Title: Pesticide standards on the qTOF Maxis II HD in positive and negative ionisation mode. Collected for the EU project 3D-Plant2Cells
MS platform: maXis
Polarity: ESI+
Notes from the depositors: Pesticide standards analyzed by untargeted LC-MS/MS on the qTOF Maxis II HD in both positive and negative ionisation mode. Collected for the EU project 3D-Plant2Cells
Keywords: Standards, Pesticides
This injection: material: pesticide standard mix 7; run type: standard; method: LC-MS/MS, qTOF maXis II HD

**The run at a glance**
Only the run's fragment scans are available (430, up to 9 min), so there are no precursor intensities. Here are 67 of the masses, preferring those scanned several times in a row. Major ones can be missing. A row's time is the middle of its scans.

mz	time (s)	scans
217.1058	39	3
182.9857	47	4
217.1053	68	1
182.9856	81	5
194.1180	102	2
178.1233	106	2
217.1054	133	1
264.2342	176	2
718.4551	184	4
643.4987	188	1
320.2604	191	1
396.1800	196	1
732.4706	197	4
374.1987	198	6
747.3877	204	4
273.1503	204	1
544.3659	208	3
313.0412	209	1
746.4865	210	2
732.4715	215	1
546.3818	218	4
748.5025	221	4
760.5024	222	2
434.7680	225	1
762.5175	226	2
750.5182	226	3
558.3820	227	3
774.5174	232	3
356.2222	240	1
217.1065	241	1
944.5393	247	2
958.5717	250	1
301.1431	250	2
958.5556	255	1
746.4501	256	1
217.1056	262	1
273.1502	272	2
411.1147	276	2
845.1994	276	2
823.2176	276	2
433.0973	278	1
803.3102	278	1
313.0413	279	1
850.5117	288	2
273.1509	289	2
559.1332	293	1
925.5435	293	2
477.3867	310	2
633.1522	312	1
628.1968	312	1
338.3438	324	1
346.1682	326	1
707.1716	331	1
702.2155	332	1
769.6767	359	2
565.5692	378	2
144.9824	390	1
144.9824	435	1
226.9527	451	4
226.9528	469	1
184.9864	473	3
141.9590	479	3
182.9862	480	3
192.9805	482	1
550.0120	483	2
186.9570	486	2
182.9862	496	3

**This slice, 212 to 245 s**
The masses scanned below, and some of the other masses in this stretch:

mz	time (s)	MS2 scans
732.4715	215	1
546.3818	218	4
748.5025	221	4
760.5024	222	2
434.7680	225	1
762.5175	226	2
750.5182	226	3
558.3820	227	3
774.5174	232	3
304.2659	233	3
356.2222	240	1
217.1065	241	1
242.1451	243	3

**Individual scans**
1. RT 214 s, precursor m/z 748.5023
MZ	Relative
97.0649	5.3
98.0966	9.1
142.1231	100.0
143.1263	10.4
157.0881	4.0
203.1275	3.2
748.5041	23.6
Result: Likely Spinetoram J, CCOC1C(OC)C(C)OC(OC2CC3CCC4C5CC(=O)OC(CC)CCCC(OC6CCC(N(C)C)C(C)O6)C(C)C(=O)C5=CC4C3C2)C1OC or a close isomer (C42H69NO10, [M+H]+). (p = 0.88). Class: Organooxygen compounds.
Peaks: 97.0649: C6H9O+ | 98.0966: C6H12N+ | 142.1231: C8H16NO+ | 748.5041: C42H70NO10+ (precursor)
Candidates for C42H69NO10 [M+H]+, with the chance of each: 0.34 Spinetoram J, CCOC1C(OC)C(C)OC(OC2CC3CCC4C5CC(=O)OC(CC)CCCC(OC6CCC(N(C)C)C(C)O6)C(C)C(=O)C5=CC4C3C2)C1OC | 0.10 CCOC1C(OC)C(C)OC(OC2CC3CCC4C5CC(=O)OC(CC)CCCC(OC6CCC(N(C)C)C(C)O6)CC(=O)C5=CC4C3C2C)C1OC | 0.05 CCC1CCCC(OC2CCC(N(C)C)C(C)O2)C(C)C(=O)C2=CC3C4CC(OC5OC(C)C(OC)C(OC)C5OC)CC4CC(C)C3C2CC(=O)O1 | 0.04 CCOC1C(OC)C(C)OC(OC2CC3CCC4C5CC(=O)OC(CC)CCCC(OC6CCC(CNC)C(C)O6)C(C)C(=O)C5=CC4C3C2)C1OC | 0.47 something else

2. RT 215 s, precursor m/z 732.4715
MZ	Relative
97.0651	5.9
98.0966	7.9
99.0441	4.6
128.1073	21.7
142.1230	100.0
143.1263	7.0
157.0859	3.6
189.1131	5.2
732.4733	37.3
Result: Spinosyn A, C41H65NO10, [M+H]+, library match (level 2). SMILES CCC1CCCC(OC2CCC(N(C)C)C(C)O2)C(C)C(=O)C2=CC3C(C=CC4CC(OC5OC(C)C(OC)C(OC)C5OC)CC43)C2CC(=O)O1 Stereochemistry is not determined. Compound class: Organooxygen compounds.
Peaks: 97.0651: C6H9O+ | 98.0966: C6H12N+ | 99.0441: C5H7O2+ | 142.1230: C8H16NO+ | 157.0859: C8H13O3+ | 189.1131: C9H17O4+ | 732.4733: C41H66NO10+ (precursor)

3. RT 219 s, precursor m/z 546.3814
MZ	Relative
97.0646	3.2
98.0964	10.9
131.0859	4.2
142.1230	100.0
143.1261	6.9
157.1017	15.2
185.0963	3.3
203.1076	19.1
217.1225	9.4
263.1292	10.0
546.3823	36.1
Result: Ion formula probably C32H52NO6+. (p = 0.76).
Peaks: 98.0964: C6H12N+ | 131.0859: C10H11+ | 142.1230: C8H16NO+ | 157.1017: C12H13+ | 203.1076: C13H15O2+ | 217.1225: C14H17O2+ | 263.1292: C15H19O4+ | 546.3823: C32H52NO6+ (precursor)

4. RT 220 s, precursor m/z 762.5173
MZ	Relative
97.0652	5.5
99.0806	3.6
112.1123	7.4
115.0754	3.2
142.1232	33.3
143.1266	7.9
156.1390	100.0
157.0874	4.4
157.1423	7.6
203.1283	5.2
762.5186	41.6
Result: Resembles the [M+H]+ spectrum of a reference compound (CCOC1C(OC)C(C)OC(OC2CC3CCC4C(=CC5C(=O)C(C)C(OC6CCC(N(C)C)C(C)O6)CCCC(CC)OC(=O)CC54)C3C2)C1OC, m/z 748.4994); the precursor differs by +CH2. (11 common, 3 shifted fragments) That gives C43H71NO10 ([M+H]+). Reads as one more CH2 (methylated form or homolog). The formula is firmer than the structure.
Peaks: 97.0652: C6H9O+ | 99.0806: C6H11O+ | 112.1123: C7H14N+ | 115.0754: C6H11O2+ | 142.1232: C8H16NO+ | 156.1390: C9H18NO+ | 203.1283: C10H19O4+ | 762.5186: C43H72NO10+ (precursor)

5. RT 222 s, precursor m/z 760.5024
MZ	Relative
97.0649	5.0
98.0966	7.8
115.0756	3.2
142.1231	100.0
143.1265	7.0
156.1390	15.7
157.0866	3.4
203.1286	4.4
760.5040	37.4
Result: The ion is C43H70NO10+. (p = 0.99). Class: Organooxygen compounds.
Peaks: 97.0649: C6H9O+ | 98.0966: C6H12N+ | 142.1231: C8H16NO+ | 156.1390: C9H18NO+ | 203.1286: C10H19O4+ | 760.5040: C43H70NO10+ (precursor)

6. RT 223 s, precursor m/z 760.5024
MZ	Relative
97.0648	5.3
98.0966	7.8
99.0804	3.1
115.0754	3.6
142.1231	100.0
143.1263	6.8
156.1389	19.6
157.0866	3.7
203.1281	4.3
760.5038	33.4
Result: The ion is C43H70NO10+. (p = 0.99). Class: Organooxygen compounds.
Peaks: 97.0648: C6H9O+ | 98.0966: C6H12N+ | 142.1231: C8H16NO+ | 156.1389: C9H18NO+ | 203.1281: C10H19O4+ | 760.5038: C43H70NO10+ (precursor)

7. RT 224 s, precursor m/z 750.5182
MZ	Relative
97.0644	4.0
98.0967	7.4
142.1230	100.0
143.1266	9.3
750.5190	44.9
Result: The ion is C42H72NO10+. (p = 0.97). Class: Organooxygen compounds.
Peaks: 98.0967: C6H12N+ | 142.1230: C8H16NO+ | 750.5190: C42H72NO10+ (precursor)

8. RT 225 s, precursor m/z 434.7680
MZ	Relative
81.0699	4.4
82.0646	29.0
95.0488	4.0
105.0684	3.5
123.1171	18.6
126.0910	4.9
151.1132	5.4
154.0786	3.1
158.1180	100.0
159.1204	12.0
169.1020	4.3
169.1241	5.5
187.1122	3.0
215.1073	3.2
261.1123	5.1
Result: By mass alone: 158.1180 C8H16NO2+, 123.1171 C9H15+, 82.0646 C5H8N+. Formula: undetermined. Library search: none.

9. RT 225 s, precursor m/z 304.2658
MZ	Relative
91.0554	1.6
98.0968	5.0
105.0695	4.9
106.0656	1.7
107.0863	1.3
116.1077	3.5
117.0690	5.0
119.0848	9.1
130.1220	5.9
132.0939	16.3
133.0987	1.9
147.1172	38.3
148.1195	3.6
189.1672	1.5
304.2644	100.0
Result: Fenpropimorph, CC(Cc1ccc(C(C)(C)C)cc1)CN1CC(C)OC(C)C1; C20H33NO, [M+H]+. No standard was run. (p = 1.00). Class: Benzene and substituted derivatives.
Peaks: 91.0554: C7H7+ benzyl/tropylium | 98.0968: C6H12N+ | 105.0695: C8H9+ | 106.0656: C7H8N+ | 116.1077: C6H14NO+ | 130.1220: C7H16NO+ | 132.0939: C10H12+• | 147.1172: C11H15+ | 304.2644: C20H34NO+ (precursor)
Candidates for C20H33NO [M+H]+, with the chance of each: 1.00 Fenpropimorph, CC(Cc1ccc(C(C)(C)C)cc1)CN1CC(C)OC(C)C1 | 0.00 something else

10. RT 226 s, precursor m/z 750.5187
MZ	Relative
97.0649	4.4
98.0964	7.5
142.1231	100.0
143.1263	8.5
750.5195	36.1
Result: The ion is C42H72NO10+. (p = 0.97). Class: Organooxygen compounds.
Peaks: 97.0649: C6H9O+ | 98.0964: C6H12N+ | 142.1231: C8H16NO+ | 750.5195: C42H72NO10+ (precursor)

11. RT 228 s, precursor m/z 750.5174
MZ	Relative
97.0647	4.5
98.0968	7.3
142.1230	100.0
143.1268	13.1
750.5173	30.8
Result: The ion is C42H72NO10+. (p = 0.97). Class: Organooxygen compounds.
Peaks: 97.0647: C6H9O+ | 98.0968: C6H12N+ | 142.1230: C8H16NO+ | 750.5173: C42H72NO10+ (precursor)

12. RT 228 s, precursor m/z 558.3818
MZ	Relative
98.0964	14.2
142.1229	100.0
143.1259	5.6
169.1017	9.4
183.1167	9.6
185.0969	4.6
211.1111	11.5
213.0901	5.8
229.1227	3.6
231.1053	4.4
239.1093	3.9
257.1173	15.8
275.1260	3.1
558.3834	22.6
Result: Tentatively CCC1CCCC(OC2CCC(N(C)C)C(C)O2)C(C)C(=O)C2=CC3C(C=C(C)C4CC(O)CC43)C2CC(=O)O1 (C33H51NO6, [M+H]+). (p = 0.57). Class: Organooxygen compounds.
Peaks: 98.0964: C6H12N+ | 142.1229: C8H16NO+ | 169.1017: C13H13+ | 183.1167: C14H15+ | 185.0969: C13H13O+ | 211.1111: C15H15O+ | 257.1173: C16H17O3+ | 558.3834: C33H52NO6+ (precursor)
Candidates for C33H51NO6 [M+H]+, with the chance of each: 0.57 CCC1CCCC(OC2CCC(N(C)C)C(C)O2)C(C)C(=O)C2=CC3C(C=C(C)C4CC(O)CC43)C2CC(=O)O1 | 0.43 something else

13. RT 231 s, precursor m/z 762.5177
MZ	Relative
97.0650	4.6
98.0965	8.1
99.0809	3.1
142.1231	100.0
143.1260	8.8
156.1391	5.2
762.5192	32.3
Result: The ion is C43H72NO10+. (p = 0.98). Class: Organooxygen compounds.
Peaks: 97.0650: C6H9O+ | 98.0965: C6H12N+ | 142.1231: C8H16NO+ | 156.1391: C9H18NO+ | 762.5192: C43H72NO10+ (precursor)

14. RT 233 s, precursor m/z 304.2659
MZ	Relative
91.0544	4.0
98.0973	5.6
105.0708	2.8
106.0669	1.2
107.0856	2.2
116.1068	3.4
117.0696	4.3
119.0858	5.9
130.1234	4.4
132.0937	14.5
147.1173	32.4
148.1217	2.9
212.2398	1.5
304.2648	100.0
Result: Fenpropimorph, CC(Cc1ccc(C(C)(C)C)cc1)CN1CC(C)OC(C)C1; C20H33NO, [M+H]+. No standard was run. (p = 1.00). Class: Benzene and substituted derivatives.
Peaks: 91.0544: C7H7+ benzyl/tropylium | 98.0973: C6H12N+ | 105.0708: C8H9+ | 107.0856: C8H11+ | 116.1068: C6H14NO+ | 117.0696: C9H9+ | 119.0858: C9H11+ | 130.1234: C7H16NO+ | 132.0937: C10H12+• | 147.1173: C11H15+ | 304.2648: C20H34NO+ (precursor)
Candidates for C20H33NO [M+H]+, with the chance of each: 1.00 Fenpropimorph, CC(Cc1ccc(C(C)(C)C)cc1)CN1CC(C)OC(C)C1 | 0.00 something else

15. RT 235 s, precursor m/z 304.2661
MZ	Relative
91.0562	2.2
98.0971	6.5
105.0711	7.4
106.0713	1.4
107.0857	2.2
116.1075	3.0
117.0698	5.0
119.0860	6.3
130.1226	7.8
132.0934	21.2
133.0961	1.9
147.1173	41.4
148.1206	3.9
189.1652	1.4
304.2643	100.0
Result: Fenpropimorph, CC(Cc1ccc(C(C)(C)C)cc1)CN1CC(C)OC(C)C1; C20H33NO, [M+H]+. No standard was run. (p = 1.00). Class: Benzene and substituted derivatives.
Peaks: 98.0971: C6H12N+ | 107.0857: C8H11+ | 116.1075: C6H14NO+ | 117.0698: C9H9+ | 119.0860: C9H11+ | 130.1226: C7H16NO+ | 132.0934: C10H12+• | 147.1173: C11H15+ | 304.2643: C20H34NO+ (precursor)
Candidates for C20H33NO [M+H]+, with the chance of each: 1.00 Fenpropimorph, CC(Cc1ccc(C(C)(C)C)cc1)CN1CC(C)OC(C)C1 | 0.00 something else

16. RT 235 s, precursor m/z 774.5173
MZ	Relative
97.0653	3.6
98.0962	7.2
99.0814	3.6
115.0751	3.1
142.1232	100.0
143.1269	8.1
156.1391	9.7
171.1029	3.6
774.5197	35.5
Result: The ion is C44H72NO10+. (p = 0.98). Class: Organooxygen compounds.
Peaks: 98.0962: C6H12N+ | 142.1232: C8H16NO+ | 156.1391: C9H18NO+ | 774.5197: C44H72NO10+ (precursor)

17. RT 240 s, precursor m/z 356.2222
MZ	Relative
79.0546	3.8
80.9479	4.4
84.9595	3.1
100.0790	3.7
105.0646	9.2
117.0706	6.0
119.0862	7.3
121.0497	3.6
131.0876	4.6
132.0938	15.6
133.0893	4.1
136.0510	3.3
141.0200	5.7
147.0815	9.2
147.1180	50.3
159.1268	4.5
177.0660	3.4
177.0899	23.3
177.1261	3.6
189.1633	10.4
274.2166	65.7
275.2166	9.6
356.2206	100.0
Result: By mass alone: 147.1180 C11H15+, 119.0862 C9H11+, 117.0706 C9H9+, 79.0546 C6H7+. Formula: undetermined. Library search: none.

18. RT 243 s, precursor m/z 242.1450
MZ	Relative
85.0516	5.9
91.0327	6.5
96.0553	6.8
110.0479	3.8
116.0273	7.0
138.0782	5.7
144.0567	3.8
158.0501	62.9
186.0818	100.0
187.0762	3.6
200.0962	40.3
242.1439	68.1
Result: Tentatively Terbutryn, CCNc1nc(NC(C)(C)C)nc(SC)n1 (C10H19N5S, [M+H]+). (p = 0.68). Class: Triazines.
Peaks: 91.0327: C2H7N2S+ | 96.0553: C4H6N3+ | 116.0273: C3H6N3S+ | 138.0782: C5H8N5+ | 186.0818: C6H12N5S+ loss of C4H8 | 200.0962: C7H14N5S+ loss of C3H6 | 242.1439: C10H20N5S+ (precursor)
Candidates for C10H19N5S [M+H]+, with the chance of each: 0.68 Terbutryn, CCNc1nc(NC(C)(C)C)nc(SC)n1 | 0.19 Prometryn, CSc1nc(NC(C)C)nc(NC(C)C)n1 | 0.13 something else

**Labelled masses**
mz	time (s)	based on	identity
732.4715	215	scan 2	putatively Spinosyn A or an isomer, C41H65NO10 [M+H]+
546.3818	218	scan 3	tentatively C32H52NO6+
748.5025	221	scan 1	likely Spinetoram J or an isomer, C42H69NO10 [M+H]+
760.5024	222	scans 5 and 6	C43H70NO10+
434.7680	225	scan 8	unassigned
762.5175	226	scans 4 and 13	probably C43H71NO10 [M+H]+
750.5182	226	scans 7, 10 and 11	C42H72NO10+
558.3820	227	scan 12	tentatively CCC1CCCC(OC2CCC(N(C)C)C(C)O2)C(C)C(=O)C2=CC3C(C=C(C)C4CC(O)CC43)C2CC(=O)O1, C33H51NO6 [M+H]+
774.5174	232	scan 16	C44H72NO10+
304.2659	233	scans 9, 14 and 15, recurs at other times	Fenpropimorph, C20H33NO [M+H]+ (perhaps background, or a peak's tail)
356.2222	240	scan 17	unassigned
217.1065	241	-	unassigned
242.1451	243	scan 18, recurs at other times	tentatively Terbutryn, C10H19N5S [M+H]+ (perhaps background, or a peak's tail)